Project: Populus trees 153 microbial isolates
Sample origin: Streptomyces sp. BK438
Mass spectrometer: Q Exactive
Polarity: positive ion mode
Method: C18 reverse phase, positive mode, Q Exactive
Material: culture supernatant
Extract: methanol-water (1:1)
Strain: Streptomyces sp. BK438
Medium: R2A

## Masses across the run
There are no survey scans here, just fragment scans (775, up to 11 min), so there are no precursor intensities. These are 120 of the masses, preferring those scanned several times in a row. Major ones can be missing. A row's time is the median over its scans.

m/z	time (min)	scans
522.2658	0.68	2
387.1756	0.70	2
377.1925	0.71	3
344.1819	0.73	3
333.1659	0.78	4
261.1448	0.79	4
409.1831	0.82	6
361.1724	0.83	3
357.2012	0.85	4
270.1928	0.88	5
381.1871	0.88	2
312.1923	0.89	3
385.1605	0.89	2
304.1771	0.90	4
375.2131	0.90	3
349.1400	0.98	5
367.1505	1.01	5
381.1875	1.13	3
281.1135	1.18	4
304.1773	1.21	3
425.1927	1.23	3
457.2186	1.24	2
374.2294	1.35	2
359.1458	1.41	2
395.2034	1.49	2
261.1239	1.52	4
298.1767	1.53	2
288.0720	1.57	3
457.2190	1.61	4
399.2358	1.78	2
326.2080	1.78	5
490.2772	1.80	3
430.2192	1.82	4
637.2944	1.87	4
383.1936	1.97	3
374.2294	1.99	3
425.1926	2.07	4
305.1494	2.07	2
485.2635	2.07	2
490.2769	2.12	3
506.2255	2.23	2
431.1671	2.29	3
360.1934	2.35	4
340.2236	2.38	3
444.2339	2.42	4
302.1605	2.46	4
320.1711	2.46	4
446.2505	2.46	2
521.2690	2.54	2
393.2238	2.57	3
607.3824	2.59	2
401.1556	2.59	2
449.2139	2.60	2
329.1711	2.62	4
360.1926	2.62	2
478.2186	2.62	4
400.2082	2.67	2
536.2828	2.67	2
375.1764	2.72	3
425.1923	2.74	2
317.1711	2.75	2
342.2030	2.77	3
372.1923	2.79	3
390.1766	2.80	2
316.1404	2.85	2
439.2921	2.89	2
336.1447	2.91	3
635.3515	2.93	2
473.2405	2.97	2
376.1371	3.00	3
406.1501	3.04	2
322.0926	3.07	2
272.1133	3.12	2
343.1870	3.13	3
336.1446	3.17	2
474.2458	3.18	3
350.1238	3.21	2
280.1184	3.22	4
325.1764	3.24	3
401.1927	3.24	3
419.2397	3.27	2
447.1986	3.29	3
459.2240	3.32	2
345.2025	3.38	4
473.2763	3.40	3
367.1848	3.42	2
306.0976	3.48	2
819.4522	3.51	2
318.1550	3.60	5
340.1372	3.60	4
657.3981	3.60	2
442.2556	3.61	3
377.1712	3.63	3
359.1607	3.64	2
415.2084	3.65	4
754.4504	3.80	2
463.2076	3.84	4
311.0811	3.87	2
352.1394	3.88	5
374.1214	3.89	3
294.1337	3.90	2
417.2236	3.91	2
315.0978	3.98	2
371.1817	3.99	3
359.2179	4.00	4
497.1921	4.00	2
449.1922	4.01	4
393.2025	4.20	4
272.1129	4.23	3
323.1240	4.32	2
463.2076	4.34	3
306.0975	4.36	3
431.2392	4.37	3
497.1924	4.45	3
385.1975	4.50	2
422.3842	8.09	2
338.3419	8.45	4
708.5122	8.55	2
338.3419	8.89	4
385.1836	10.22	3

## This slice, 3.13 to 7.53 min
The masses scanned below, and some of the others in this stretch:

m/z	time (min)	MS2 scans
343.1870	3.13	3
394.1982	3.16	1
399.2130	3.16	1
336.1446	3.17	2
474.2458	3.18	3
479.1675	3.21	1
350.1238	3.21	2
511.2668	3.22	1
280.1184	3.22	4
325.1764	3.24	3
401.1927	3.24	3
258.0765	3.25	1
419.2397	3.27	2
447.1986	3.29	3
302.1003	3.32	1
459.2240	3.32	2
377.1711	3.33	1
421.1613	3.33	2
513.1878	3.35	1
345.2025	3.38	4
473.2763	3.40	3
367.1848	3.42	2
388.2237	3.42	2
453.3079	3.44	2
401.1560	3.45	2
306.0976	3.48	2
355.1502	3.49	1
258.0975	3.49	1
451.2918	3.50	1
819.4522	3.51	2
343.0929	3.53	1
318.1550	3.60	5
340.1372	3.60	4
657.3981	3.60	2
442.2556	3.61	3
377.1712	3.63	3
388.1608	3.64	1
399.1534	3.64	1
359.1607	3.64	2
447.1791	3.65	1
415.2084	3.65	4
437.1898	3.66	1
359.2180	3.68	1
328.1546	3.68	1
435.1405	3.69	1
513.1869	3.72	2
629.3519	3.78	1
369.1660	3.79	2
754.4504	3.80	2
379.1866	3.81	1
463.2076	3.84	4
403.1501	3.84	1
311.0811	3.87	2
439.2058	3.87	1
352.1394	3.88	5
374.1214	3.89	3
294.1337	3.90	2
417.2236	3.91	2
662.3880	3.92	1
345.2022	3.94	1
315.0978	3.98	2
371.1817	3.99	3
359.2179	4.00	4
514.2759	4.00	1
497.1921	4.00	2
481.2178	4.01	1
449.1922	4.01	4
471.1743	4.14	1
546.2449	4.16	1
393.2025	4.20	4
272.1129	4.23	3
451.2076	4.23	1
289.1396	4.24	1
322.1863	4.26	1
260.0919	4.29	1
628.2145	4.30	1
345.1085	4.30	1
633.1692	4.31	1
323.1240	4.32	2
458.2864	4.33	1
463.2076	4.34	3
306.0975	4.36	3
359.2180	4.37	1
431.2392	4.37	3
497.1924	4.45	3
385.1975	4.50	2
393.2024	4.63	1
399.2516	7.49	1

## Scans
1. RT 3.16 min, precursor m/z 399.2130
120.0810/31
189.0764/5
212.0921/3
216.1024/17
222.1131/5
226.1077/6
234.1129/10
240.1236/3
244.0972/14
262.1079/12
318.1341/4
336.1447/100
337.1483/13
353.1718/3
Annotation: Best ion formula, uncertain: C19H31N2O7+.
Peak formulas, by exact mass:
  336.1447: C17H22NO6+
  318.1341: C17H20NO5+
  234.1129: C13H16NO3+
  226.1077: C11H16NO4+
  222.1131: C12H16NO3+
  216.1024: C13H14NO2+
  189.0764: C8H13O5+

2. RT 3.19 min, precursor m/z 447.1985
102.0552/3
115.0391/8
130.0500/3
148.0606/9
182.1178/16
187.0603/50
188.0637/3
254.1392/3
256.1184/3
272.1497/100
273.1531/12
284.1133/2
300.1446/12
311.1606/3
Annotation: Low-mass fragments fit 148.0606 C5H10NO4+, 115.0391 C5H7O3+. Formula candidates: C20H35N2O5S2+, score 0.17.

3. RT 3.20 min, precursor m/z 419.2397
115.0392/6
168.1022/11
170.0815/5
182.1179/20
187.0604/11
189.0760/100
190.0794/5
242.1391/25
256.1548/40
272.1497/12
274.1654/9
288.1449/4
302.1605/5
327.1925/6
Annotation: Best ion formula, uncertain: C19H35N2O8+.
Peak formulas, by exact mass:
  327.1925: C16H27N2O5+
  302.1605: C14H24NO6+
  288.1449: C13H22NO6+
  274.1654: C13H24NO5+
  272.1497: C13H22NO5+
  256.1548: C13H22NO4+
  242.1391: C12H20NO4+
  189.0760: C8H13O5+
  187.0604: C8H11O5+
  182.1179: C10H16NO2+
  170.0815: C8H12NO3+
  168.1022: C9H14NO2+
  115.0392: C5H7O3+

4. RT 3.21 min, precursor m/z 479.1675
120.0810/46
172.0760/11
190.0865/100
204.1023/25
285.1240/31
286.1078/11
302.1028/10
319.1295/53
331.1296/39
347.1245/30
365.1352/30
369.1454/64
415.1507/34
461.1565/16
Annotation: Mass differences fit H2O to 461.1565, CH2O2 + H2O to 415.1507, C5H8O4 to 347.1245. Formula candidates: C22H27N2O10+, score 0.53; C23H31N2O5S2+, score 0.28. If right, neutral C22H26N2O10, [M+H]+. Assuming C22H27N2O10+: assigned product ions: 461.1565 C22H25N2O9+, 415.1507 C21H23N2O7+, 369.1454 C20H21N2O5+, 365.1352 C17H21N2O7+, 347.1245 C17H19N2O6+, 331.1296 C17H19N2O5+, 319.1295 C16H19N2O5+, 302.1028 C16H16NO5+, 286.1078 C16H16NO4+, 285.1240 C16H17N2O3+, 204.1023 C12H14NO2+, 190.0865 C11H12NO2+, 172.0760 C11H10NO+.

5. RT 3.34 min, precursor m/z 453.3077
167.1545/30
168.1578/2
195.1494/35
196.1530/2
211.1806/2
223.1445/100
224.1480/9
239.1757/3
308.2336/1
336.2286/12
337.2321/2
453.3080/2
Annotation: Likely formula C23H40N4O5 ([M+H]+, ion C23H41N4O5+).
Peak formulas, by exact mass:
  453.3080: precursor
  336.2286: C18H30N3O3+
  223.1445: C12H19N2O2+
  195.1494: C11H19N2O+
  167.1545: C10H19N2+

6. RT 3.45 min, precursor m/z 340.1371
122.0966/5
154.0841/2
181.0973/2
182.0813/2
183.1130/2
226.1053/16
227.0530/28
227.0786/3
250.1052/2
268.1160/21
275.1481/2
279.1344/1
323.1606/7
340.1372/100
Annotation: Likely formula C14H23NO7 ([M+Na]+, ion C14H23NNaO7+). Class: Carboxylic acids and derivatives.
Peak formulas, by exact mass:
  340.1372: precursor
  275.1481: C13H23O6+
  268.1160: C11H19NNaO5+
  250.1052: C11H17NNaO4+
  227.0786: C10H13NO5+•
  227.0530: C8H12NaO6+
  226.1053: C9H17NNaO4+
  182.0813: C9H12NO3+
  154.0841: C6H13NNaO2+
  122.0966: C8H12N+

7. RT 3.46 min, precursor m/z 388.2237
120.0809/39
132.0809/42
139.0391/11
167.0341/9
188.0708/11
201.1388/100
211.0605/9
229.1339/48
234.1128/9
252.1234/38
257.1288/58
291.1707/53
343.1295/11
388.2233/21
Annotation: Likely formula C21H29N3O4 ([M+H]+, ion C21H30N3O4+).
Peak formulas, by exact mass:
  388.2233: precursor
  291.1707: C16H23N2O3+
  257.1288: C15H17N2O2+
  252.1234: C13H18NO4+
  234.1128: C13H16NO3+
  229.1339: C14H17N2O+
  201.1388: C13H17N2+
  188.0708: C11H10NO2+
  167.0341: C8H7O4+
  139.0391: C7H7O3+
  132.0809: C9H10N+

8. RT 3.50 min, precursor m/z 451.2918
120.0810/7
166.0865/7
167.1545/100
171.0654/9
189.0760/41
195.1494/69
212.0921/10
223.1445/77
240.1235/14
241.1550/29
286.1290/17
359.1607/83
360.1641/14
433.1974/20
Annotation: Best ion formula, uncertain: C23H39N4O5+.
Peak formulas, by exact mass:
  241.1550: C12H21N2O3+
  240.1235: C12H18NO4+
  223.1445: C12H19N2O2+
  212.0921: C10H14NO4+
  195.1494: C11H19N2O+
  189.0760: C8H13O5+
  171.0654: C8H11O4+
  167.1545: C10H19N2+
  166.0865: C9H12NO2+

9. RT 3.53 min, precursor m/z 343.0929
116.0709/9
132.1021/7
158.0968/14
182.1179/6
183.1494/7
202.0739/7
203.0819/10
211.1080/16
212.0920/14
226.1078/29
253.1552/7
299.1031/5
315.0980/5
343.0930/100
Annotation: Probably not a sample metabolite as such: calcium adduct ion, CaC11H19N4O6+.

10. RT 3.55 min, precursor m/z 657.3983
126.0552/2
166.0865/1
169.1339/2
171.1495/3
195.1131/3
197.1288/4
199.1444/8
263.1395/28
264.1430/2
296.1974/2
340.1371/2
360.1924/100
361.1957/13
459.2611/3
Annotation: [M+H]+ of C34H52N6O7; probably CC(C)C(N)C(=O)NC(C(=O)NC(C(=O)N1CCCC1C(=O)N1CCCC1C(=O)NC(Cc1ccccc1)C(=O)O)C(C)C)C(C)C or a near isomer. Class: Polypeptides.
Peak formulas, by exact mass:
  360.1924: C19H26N3O4+
  263.1395: C14H19N2O3+
  199.1444: C10H19N2O2+
  197.1288: C10H17N2O2+

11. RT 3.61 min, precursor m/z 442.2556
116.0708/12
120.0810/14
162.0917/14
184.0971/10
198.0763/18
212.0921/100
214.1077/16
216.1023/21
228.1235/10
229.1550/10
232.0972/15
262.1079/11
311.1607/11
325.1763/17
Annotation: Likely formula C21H35N3O7 ([M+H]+, ion C21H36N3O7+). Class: Carboxylic acids and derivatives. This scan alone may not settle the call.
Peak formulas, by exact mass:
  325.1763: C16H25N2O5+
  311.1607: C15H23N2O5+
  232.0972: C13H14NO3+
  229.1550: C11H21N2O3+
  228.1235: C11H18NO4+
  216.1023: C13H14NO2+
  214.1077: C10H16NO4+
  212.0921: C10H14NO4+
  198.0763: C9H12NO4+
  184.0971: C9H14NO3+
  162.0917: C10H12NO+
  116.0708: C5H10NO2+

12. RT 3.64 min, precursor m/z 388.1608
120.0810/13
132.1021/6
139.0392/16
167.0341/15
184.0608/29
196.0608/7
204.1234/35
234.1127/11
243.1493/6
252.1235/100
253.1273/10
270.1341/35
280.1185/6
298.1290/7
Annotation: Ion formula C17H26NO9+; adduct and structure open. Class: Carboxylic acids and derivatives.
Peak formulas, by exact mass:
  298.1290: C14H20NO6+
  280.1185: C14H18NO5+
  270.1341: C13H20NO5+
  252.1235: C13H18NO4+
  234.1127: C13H16NO3+
  204.1234: C9H18NO4+
  196.0608: C9H10NO4+
  184.0608: C8H10NO4+
  167.0341: C8H7O4+
  139.0392: C7H7O3+
  132.1021: C6H14NO2+

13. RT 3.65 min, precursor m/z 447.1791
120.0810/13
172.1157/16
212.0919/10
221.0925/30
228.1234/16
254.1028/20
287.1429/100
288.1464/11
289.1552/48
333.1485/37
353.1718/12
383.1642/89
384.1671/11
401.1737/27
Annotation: Probably not a sample metabolite as such: calcium adduct ion, CaC15H36N2O8Cl+.

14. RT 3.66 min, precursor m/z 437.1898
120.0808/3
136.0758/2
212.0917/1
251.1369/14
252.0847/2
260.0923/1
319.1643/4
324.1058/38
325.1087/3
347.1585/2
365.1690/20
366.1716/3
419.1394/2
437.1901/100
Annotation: Likely formula C19H30N2O8 ([M+Na]+, ion C19H30N2NaO8+).
Peak formulas, by exact mass:
  437.1901: precursor
  365.1690: C16H26N2NaO6+
  347.1585: C16H24N2NaO5+
  324.1058: C13H19NNaO7+
  252.0847: C10H15NNaO5+
  251.1369: C11H20N2NaO3+
  136.0758: C8H10NO+

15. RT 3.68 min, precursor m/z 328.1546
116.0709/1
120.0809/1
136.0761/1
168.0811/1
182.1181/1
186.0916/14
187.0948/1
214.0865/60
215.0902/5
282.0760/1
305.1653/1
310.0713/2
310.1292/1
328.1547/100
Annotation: Likely formula C19H21NO4 ([M+H]+, ion C19H22NO4+).
Peak formulas, by exact mass:
  328.1547: precursor
  214.0865: C13H12NO2+
  186.0916: C12H12NO+

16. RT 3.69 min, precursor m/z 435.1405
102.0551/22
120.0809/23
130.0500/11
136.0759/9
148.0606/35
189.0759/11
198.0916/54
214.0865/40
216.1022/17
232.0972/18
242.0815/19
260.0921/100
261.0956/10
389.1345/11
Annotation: Best ion formula, uncertain: C20H23N2O9+.
Peak formulas, by exact mass:
  389.1345: C19H21N2O7+
  260.0921: C14H14NO4+
  242.0815: C14H12NO3+
  232.0972: C13H14NO3+
  216.1022: C13H14NO2+
  214.0865: C13H12NO2+
  198.0916: C13H12NO+
  189.0759: C8H13O5+
  148.0606: C5H10NO4+
  136.0759: C8H10NO+
  130.0500: C5H8NO3+
  102.0551: C4H8NO2+

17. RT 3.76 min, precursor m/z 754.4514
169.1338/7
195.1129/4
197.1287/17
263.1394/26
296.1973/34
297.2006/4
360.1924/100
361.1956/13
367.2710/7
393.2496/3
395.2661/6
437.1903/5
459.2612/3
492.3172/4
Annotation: Likely formula C39H59N7O8 ([M+H]+, ion C39H60N7O8+). Class: Polypeptides.
Peak formulas, by exact mass:
  492.3172: C25H42N5O5+
  395.2661: C20H35N4O4+
  367.2710: C19H35N4O3+
  296.1973: C15H26N3O3+
  263.1394: C14H19N2O3+
  197.1287: C10H17N2O2+
  169.1338: C9H17N2O+
Chance of each structure for C39H59N7O8 [M+H]+:
  CC(C)C(N)C(=O)N1CCCC1C(=O)NC(C(=O)NC(C(=O)N1CCCC1C(=O)N1CCCC1C(=O)NC(Cc1ccccc1)C(=O)O)C(C)C)C(C)C (in silico), p=12%
  other, p=88%

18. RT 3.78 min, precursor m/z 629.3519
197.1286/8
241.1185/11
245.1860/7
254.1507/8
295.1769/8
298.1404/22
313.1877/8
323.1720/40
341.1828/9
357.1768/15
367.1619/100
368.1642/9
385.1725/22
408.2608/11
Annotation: Best ion formula, uncertain: C28H49N6O10+.
Peak formulas, by exact mass:
  385.1725: C16H25N4O7+
  367.1619: C16H23N4O6+
  341.1828: C15H25N4O5+
  323.1720: C15H23N4O4+
  313.1877: C14H25N4O4+
  298.1404: C13H20N3O5+
  295.1769: C14H23N4O3+
  254.1507: C12H20N3O3+
  245.1860: C12H25N2O3+
  241.1185: C11H17N2O4+
  197.1286: C10H17N2O2+

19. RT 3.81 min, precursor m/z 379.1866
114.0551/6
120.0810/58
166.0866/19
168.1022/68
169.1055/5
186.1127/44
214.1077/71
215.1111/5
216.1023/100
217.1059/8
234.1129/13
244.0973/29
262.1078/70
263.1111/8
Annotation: Likely formula C19H26N2O6 ([M+H]+, ion C19H27N2O6+). Class: Carboxylic acids and derivatives.
Peak formulas, by exact mass:
  262.1078: C14H16NO4+
  244.0973: C14H14NO3+
  234.1129: C13H16NO3+
  216.1023: C13H14NO2+
  214.1077: C10H16NO4+
  186.1127: C9H16NO3+
  168.1022: C9H14NO2+
  166.0866: C9H12NO2+
  114.0551: C5H8NO2+

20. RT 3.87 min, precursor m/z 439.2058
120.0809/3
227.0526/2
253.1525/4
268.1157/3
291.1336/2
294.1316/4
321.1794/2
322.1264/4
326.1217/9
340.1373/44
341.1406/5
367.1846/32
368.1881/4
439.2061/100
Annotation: Likely formula C19H32N2O8 ([M+Na]+, ion C19H32N2NaO8+). This ion alone may not settle the call.
Peak formulas, by exact mass:
  439.2061: precursor
  367.1846: C16H28N2NaO6+
  340.1373: C14H23NNaO7+
  326.1217: C13H21NNaO7+
  322.1264: C14H21NNaO6+
  321.1794: C15H26N2NaO4+
  294.1316: C13H21NNaO5+
  268.1157: C11H19NNaO5+
  253.1525: C11H22N2NaO3+
  227.0526: C8H12NaO6+

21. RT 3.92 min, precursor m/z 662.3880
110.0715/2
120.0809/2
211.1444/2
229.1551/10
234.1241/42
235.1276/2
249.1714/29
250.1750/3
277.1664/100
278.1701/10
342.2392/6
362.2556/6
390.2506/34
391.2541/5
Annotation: Best ion formula, uncertain: C32H52N7O8+. This ion alone may not settle the call.
Peak formulas, by exact mass:
  390.2506: C20H32N5O3+
  362.2556: C19H32N5O2+
  277.1664: C14H21N4O2+
  249.1714: C13H21N4O+
  234.1241: C12H16N3O2+
  229.1551: C11H21N2O3+

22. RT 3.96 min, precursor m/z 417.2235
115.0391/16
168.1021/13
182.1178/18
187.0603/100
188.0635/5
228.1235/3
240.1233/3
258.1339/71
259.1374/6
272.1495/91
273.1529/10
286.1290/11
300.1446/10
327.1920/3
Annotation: Elutes with scan 20, and the two masses fit one molecule, C19H32N2O8, as [M+Na]+ there and [M+H]+ here. That would make the ion C19H33N2O8+.
Peak formulas, by exact mass:
  300.1446: C14H22NO6+
  286.1290: C13H20NO6+
  272.1495: C13H22NO5+
  258.1339: C12H20NO5+
  187.0603: C8H11O5+
  182.1178: C10H16NO2+
  168.1021: C9H14NO2+
  115.0391: C5H7O3+

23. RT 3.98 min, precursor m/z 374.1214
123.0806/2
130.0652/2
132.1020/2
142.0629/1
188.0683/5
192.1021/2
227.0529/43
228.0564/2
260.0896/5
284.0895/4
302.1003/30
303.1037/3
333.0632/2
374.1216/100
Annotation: Likely formula C17H21NO7 ([M+Na]+, ion C17H21NNaO7+). Class: Carboxylic acids and derivatives.
Peak formulas, by exact mass:
  374.1216: precursor
  302.1003: C14H17NNaO5+
  284.0895: C14H15NNaO4+
  260.0896: C12H15NNaO4+
  227.0529: C8H12NaO6+
  192.1021: C11H14NO2+
  188.0683: C9H11NNaO2+
  130.0652: C9H8N+
  123.0806: C8H11O+

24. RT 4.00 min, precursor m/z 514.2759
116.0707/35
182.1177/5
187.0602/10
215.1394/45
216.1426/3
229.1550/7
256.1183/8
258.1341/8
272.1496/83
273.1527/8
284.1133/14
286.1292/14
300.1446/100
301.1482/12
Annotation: Low-mass fragments fit 116.0707 C5H10NO2+. Formula candidates: C24H40N3O9+, score 0.24.

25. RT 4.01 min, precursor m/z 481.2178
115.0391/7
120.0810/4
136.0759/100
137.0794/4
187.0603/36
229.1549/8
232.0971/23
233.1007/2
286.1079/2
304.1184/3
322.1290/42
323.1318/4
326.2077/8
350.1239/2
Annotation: Ion formula C23H33N2O9+; adduct and structure open. This ion alone may not settle the call.
Peak formulas, by exact mass:
  322.1290: C16H20NO6+
  232.0971: C13H14NO3+
  229.1549: C11H21N2O3+
  187.0603: C8H11O5+
  136.0759: C8H10NO+
  115.0391: C5H7O3+

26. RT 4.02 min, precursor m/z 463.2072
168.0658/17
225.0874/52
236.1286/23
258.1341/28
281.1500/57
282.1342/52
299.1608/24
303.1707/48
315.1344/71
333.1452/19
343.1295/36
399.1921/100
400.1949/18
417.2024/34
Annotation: Likely formula C23H30N2O8 ([M+H]+, ion C23H31N2O8+). Class: Carboxylic acids and derivatives.
Peak formulas, by exact mass:
  417.2024: C22H29N2O6+
  399.1921: C22H27N2O5+
  343.1295: C18H19N2O5+
  333.1452: C17H21N2O5+
  315.1344: C17H19N2O4+
  303.1707: C17H23N2O3+
  299.1608: C14H23N2O5+
  282.1342: C14H20NO5+
  281.1500: C14H21N2O4+
  258.1341: C12H20NO5+
  236.1286: C13H18NO3+
  225.0874: C10H13N2O4+
  168.0658: C8H10NO3+

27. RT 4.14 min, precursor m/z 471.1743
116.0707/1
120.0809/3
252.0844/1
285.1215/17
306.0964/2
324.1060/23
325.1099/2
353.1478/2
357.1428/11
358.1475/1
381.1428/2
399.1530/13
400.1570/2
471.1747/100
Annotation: Likely formula C22H28N2O8 ([M+Na]+, ion C22H28N2NaO8+).
Peak formulas, by exact mass:
  471.1747: precursor
  399.1530: C19H24N2NaO6+
  381.1428: C19H22N2NaO5+
  357.1428: C17H22N2NaO5+
  353.1478: C18H22N2NaO4+
  324.1060: C13H19NNaO7+
  306.0964: C15H16NO6+
  285.1215: C14H18N2NaO3+
  252.0844: C10H15NNaO5+
  116.0707: C5H10NO2+

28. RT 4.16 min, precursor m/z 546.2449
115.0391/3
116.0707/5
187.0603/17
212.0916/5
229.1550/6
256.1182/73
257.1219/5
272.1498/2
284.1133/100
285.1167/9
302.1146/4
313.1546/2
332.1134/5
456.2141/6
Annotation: Low-mass fragments fit 116.0707 C5H10NO2+. Formula candidates: C27H36N3O9+, score 0.26.

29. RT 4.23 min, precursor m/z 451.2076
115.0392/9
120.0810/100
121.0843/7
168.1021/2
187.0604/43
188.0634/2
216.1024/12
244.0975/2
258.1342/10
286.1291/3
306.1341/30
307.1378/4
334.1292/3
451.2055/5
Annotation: Likely formula C22H30N2O8 ([M+H]+, ion C22H31N2O8+). Class: Carboxylic acids and derivatives. This scan alone may not settle the call.
Peak formulas, by exact mass:
  451.2055: precursor
  306.1341: C16H20NO5+
  258.1342: C12H20NO5+
  216.1024: C13H14NO2+
  187.0604: C8H11O5+
  115.0392: C5H7O3+

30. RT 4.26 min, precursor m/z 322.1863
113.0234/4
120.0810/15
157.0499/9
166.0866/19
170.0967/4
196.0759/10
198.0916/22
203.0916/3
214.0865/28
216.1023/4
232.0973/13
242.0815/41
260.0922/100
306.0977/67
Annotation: Ion formula C14H28NO7+; adduct and structure open. This scan alone may not settle the call. Much of the strong signal is not assigned to this ion.

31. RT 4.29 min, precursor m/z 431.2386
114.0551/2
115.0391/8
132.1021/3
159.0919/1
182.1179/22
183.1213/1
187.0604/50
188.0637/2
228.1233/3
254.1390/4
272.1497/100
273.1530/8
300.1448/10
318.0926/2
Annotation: Likely formula C20H34N2O8 ([M+H]+, ion C20H35N2O8+).
Peak formulas, by exact mass:
  300.1448: C14H22NO6+
  272.1497: C13H22NO5+
  254.1390: C13H20NO4+
  187.0604: C8H11O5+
  182.1179: C10H16NO2+
  115.0391: C5H7O3+

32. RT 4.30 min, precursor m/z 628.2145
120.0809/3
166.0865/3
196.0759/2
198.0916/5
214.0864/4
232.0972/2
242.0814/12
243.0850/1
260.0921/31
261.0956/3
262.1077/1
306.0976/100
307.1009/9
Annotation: Best ion formula, uncertain: C30H34N3O12+. This ion alone may not settle the call.
Peak formulas, by exact mass:
  306.0976: C15H16NO6+
  260.0921: C14H14NO4+
  242.0814: C14H12NO3+
  214.0864: C13H12NO2+
  198.0916: C13H12NO+

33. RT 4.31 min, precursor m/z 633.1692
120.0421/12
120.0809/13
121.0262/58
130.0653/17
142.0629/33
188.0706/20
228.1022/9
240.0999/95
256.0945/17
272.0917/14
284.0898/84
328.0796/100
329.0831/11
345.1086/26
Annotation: Best ion formula, uncertain: C30H30N2NaO12+. Class: Carboxylic acids and derivatives.
Peak formulas, by exact mass:
  345.1086: C17H17N2O6+
  328.0796: C15H15NNaO6+
  284.0898: C14H15NNaO4+
  272.0917: C15H14NO4+
  256.0945: C13H15NNaO3+
  240.0999: C13H15NNaO2+
  228.1022: C14H14NO2+
  188.0706: C11H10NO2+
  142.0629: C8H9NNa+
  130.0653: C9H8N+
  121.0262: C5H6NaO2+
  120.0421: C5H7NNaO+

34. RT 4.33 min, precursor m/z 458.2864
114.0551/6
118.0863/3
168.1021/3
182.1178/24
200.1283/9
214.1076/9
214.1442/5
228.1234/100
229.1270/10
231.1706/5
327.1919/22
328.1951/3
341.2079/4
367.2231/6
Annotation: Likely formula C22H39N3O7 ([M+H]+, ion C22H40N3O7+). Class: Carboxylic acids and derivatives.
Peak formulas, by exact mass:
  367.2231: C19H31N2O5+
  341.2079: C17H29N2O5+
  327.1919: C16H27N2O5+
  231.1706: C11H23N2O3+
  228.1234: C11H18NO4+
  214.1442: C11H20NO3+
  214.1076: C10H16NO4+
  200.1283: C10H18NO3+
  182.1178: C10H16NO2+
  114.0551: C5H8NO2+

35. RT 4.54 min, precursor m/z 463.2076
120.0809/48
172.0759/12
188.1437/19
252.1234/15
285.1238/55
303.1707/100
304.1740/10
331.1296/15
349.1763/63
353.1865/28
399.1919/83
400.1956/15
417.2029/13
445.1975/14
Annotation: Likely formula C23H30N2O8 ([M+H]+, ion C23H31N2O8+). Class: Carboxylic acids and derivatives. This scan alone may not settle the call.
Peak formulas, by exact mass:
  445.1975: C23H29N2O7+
  417.2029: C22H29N2O6+
  399.1919: C22H27N2O5+
  353.1865: C21H25N2O3+
  349.1763: C18H25N2O5+
  331.1296: C17H19N2O5+
  303.1707: C17H23N2O3+
  285.1238: C16H17N2O3+
  252.1234: C13H18NO4+
  188.1437: C13H18N+
  172.0759: C11H10NO+

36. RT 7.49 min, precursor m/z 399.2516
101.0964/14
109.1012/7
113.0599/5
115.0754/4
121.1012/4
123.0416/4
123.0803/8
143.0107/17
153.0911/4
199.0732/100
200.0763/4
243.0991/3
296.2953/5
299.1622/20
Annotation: [M+H]+ of C18H39O7P, probably Tri(butoxyethyl)phosphate, CCCCOCCOP(=O)(OCCOCCCC)OCCOCCCC. Class: Organic phosphoric acids and derivatives.
Peak formulas, by exact mass:
  299.1622: C12H28O6P+ from *OP(=O)(OCCOCCCC)OCCOCCCC
  199.0732: C6H16O5P+
  143.0107: C2H8O5P+
  123.0803: C8H11O+
  115.0754: C6H11O2+
  113.0599: C6H9O2+
  109.1012: C8H13+
  101.0964: C6H13O+ from *CCOCCCC
Chance of each structure for C18H39O7P [M+H]+:
  Tri(butoxyethyl)phosphate, CCCCOCCOP(=O)(OCCOCCCC)OCCOCCCC, p=88%
  other, p=12%

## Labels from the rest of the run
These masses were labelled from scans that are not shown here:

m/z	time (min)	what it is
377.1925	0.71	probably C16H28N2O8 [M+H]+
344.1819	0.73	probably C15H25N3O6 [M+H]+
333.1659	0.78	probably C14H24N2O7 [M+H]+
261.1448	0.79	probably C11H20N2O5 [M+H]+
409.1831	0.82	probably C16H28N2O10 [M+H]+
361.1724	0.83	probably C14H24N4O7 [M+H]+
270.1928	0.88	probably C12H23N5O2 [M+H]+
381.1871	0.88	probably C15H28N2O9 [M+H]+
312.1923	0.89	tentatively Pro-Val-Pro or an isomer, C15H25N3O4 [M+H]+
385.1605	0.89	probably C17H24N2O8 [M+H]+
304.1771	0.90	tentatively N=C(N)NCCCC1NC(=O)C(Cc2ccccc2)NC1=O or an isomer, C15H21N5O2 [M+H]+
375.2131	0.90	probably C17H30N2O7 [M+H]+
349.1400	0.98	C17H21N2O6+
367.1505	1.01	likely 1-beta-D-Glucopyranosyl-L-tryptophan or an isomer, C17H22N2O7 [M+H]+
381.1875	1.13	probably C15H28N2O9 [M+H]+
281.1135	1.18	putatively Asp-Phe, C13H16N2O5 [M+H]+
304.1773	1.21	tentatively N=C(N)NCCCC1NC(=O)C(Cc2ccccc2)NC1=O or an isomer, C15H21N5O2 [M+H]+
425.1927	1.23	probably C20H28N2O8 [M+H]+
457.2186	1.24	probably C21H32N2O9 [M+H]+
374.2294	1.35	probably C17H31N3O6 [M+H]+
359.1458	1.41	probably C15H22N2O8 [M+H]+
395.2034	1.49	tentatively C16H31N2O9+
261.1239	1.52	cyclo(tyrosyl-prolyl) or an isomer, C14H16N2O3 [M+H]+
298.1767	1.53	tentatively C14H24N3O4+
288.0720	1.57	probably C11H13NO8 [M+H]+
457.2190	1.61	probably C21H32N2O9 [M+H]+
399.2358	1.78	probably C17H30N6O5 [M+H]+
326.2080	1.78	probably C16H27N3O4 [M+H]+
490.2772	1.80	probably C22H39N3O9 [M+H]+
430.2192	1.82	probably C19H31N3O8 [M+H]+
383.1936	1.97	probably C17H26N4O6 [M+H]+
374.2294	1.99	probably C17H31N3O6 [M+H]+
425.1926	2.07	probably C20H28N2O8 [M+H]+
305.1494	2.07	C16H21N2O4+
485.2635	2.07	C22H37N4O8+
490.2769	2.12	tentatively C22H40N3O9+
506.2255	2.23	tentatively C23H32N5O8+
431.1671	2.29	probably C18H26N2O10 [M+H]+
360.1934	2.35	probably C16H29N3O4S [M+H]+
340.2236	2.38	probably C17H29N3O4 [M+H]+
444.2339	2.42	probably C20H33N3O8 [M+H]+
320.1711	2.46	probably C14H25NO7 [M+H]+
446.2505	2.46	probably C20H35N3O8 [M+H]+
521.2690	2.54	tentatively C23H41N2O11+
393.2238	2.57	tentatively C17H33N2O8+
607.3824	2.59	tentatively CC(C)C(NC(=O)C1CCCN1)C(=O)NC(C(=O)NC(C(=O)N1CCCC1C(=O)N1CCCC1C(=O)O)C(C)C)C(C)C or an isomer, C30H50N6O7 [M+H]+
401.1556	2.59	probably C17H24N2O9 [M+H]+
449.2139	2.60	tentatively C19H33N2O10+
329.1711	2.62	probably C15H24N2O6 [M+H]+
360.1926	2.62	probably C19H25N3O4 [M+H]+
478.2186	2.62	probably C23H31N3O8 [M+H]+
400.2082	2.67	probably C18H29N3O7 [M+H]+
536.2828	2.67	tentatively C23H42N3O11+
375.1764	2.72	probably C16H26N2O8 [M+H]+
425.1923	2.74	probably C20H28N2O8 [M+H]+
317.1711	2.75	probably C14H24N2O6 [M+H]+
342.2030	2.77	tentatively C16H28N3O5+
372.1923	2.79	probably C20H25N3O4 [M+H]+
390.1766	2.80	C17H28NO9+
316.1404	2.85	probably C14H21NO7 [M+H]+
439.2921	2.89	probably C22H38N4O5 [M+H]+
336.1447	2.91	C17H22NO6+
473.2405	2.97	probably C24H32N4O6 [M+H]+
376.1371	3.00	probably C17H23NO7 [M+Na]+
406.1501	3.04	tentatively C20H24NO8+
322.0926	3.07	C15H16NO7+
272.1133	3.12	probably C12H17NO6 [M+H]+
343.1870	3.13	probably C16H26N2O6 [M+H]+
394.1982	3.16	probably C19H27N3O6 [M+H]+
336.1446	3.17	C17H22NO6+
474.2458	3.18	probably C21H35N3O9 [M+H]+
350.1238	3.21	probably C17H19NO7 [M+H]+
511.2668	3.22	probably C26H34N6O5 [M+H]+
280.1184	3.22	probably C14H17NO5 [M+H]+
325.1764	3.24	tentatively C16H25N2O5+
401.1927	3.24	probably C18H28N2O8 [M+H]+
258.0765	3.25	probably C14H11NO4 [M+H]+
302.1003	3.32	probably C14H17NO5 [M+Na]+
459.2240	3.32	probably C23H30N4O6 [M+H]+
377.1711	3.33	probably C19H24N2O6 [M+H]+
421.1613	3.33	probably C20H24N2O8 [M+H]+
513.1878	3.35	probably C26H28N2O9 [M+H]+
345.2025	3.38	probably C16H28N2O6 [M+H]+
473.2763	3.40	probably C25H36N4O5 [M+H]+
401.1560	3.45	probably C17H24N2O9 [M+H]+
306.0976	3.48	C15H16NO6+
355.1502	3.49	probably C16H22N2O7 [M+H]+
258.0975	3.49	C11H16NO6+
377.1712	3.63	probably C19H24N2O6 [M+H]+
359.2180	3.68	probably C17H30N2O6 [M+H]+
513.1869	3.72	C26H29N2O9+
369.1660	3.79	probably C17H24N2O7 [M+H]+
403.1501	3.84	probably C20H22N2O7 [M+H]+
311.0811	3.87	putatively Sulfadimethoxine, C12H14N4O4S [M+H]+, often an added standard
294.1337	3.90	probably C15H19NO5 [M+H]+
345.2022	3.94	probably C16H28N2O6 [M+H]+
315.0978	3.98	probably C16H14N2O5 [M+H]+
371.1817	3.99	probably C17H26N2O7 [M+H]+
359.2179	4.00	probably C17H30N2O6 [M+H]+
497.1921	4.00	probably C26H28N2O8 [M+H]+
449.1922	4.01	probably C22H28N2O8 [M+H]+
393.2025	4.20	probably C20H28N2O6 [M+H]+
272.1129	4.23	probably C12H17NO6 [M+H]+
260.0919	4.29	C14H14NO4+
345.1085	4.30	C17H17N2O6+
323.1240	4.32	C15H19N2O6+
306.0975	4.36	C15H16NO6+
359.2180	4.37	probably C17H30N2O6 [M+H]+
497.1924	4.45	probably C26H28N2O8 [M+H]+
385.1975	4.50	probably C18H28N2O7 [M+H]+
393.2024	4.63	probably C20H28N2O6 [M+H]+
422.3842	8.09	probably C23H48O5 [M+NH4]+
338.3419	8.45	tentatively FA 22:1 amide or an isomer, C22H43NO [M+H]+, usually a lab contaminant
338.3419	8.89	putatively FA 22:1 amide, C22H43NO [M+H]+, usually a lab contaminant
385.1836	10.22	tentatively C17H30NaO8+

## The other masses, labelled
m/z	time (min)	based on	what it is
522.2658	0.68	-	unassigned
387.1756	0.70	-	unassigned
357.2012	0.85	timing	probably [M+H-H2O]+ of the molecule that gives 375.2131 (C17H30N2O7)
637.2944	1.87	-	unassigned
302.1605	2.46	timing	probably [M+H-H2O]+ of the molecule that gives 320.1711 (C14H25NO7)
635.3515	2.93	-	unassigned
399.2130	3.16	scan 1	tentatively C19H31N2O7+
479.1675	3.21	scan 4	unassigned
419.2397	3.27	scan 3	tentatively C19H35N2O8+
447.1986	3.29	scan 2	unassigned
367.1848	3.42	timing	probably [M+Na]+ of the molecule that gives 345.2025 (C16H28N2O6)
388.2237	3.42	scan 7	probably C21H29N3O4 [M+H]+
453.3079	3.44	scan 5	probably C23H40N4O5 [M+H]+
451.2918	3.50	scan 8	tentatively C23H39N4O5+
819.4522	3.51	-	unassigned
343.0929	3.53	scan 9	probably a calcium adduct ion
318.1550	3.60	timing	probably [M+H]+ of the molecule that gives 340.1372 (C14H23NO7)
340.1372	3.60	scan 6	probably C14H23NO7 [M+Na]+
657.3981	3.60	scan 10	likely CC(C)C(N)C(=O)NC(C(=O)NC(C(=O)N1CCCC1C(=O)N1CCCC1C(=O)NC(Cc1ccccc1)C(=O)O)C(C)C)C(C)C or an isomer, C34H52N6O7 [M+H]+
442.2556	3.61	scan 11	probably C21H35N3O7 [M+H]+
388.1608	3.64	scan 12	C17H26NO9+
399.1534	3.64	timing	probably [M+Na]+ of the molecule that gives 377.1712 (C19H24N2O6)
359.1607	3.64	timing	probably [M+H-H2O]+ of the molecule that gives 377.1712 (C19H24N2O6)
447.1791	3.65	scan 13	probably a calcium adduct ion
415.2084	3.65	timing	probably [M+H]+ of the molecule that gives 437.1898 (C19H30N2O8)
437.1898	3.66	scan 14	probably C19H30N2O8 [M+Na]+
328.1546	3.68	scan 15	probably C19H21NO4 [M+H]+
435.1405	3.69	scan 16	tentatively C20H23N2O9+
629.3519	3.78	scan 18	tentatively C28H49N6O10+
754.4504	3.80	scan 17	probably C39H59N7O8 [M+H]+
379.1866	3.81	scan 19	probably C19H26N2O6 [M+H]+
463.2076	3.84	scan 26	probably C23H30N2O8 [M+H]+
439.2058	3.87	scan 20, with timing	probably [M+Na]+ of the molecule that gives 417.2236 (C19H32N2O8)
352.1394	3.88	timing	probably [M+H]+ of the molecule that gives 374.1214 (C17H21NO7)
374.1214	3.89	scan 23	probably C17H21NO7 [M+Na]+
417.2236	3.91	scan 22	probably C19H32N2O8 [M+H]+
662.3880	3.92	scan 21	tentatively C32H52N7O8+
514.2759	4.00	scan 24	unassigned
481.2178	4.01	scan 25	probably C23H33N2O9+
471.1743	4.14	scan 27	probably C22H28N2O8 [M+Na]+
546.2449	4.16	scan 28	unassigned
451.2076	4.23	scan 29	probably C22H30N2O8 [M+H]+
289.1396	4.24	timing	probably [M+NH4]+ of the molecule that gives 272.1129 (C12H17NO6)
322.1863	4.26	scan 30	probably C14H28NO7+ (the spectrum may be mixed)
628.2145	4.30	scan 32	tentatively C30H34N3O12+
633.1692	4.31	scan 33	tentatively C30H30N2NaO12+
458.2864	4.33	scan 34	probably C22H39N3O7 [M+H]+
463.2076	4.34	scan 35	probably C23H30N2O8 [M+H]+
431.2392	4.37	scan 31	probably C20H34N2O8 [M+H]+
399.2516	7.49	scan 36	likely Tri(butoxyethyl)phosphate, C18H39O7P [M+H]+, usually a lab contaminant
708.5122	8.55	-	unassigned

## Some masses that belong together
- At 0.90 min, 2 masses probably come from one molecule, C17H30N2O7: 375.2131 [M+H]+ and 357.2012 [M+H-H2O]+.
- At 2.46 min, 2 masses probably come from one molecule, C14H25NO7: 320.1711 [M+H]+ and 302.1605 [M+H-H2O]+.
- At 3.38 min, 2 masses probably come from one molecule, C16H28N2O6: 345.2025 [M+H]+ and 367.1848 [M+Na]+.
- At 3.60 min, 2 masses probably come from one molecule, C14H23NO7: 340.1372 [M+Na]+ and 318.1550 [M+H]+.
- At 3.63 min, 3 masses probably come from one molecule, C19H24N2O6: 377.1712 [M+H]+, 399.1534 [M+Na]+ and 359.1607 [M+H-H2O]+.
- At 3.66 min, 2 masses probably come from one molecule, C19H30N2O8: 437.1898 [M+Na]+ and 415.2084 [M+H]+.
- At 3.89 min, 2 masses probably come from one molecule, C17H21NO7: 374.1214 [M+Na]+ and 352.1394 [M+H]+.
- At 3.91 min, 2 masses probably come from one molecule, C19H32N2O8: 417.2236 [M+H]+ and 439.2058 [M+Na]+.
- At 4.23 min, 2 masses probably come from one molecule, C12H17NO6: 272.1129 [M+H]+ and 289.1396 [M+NH4]+.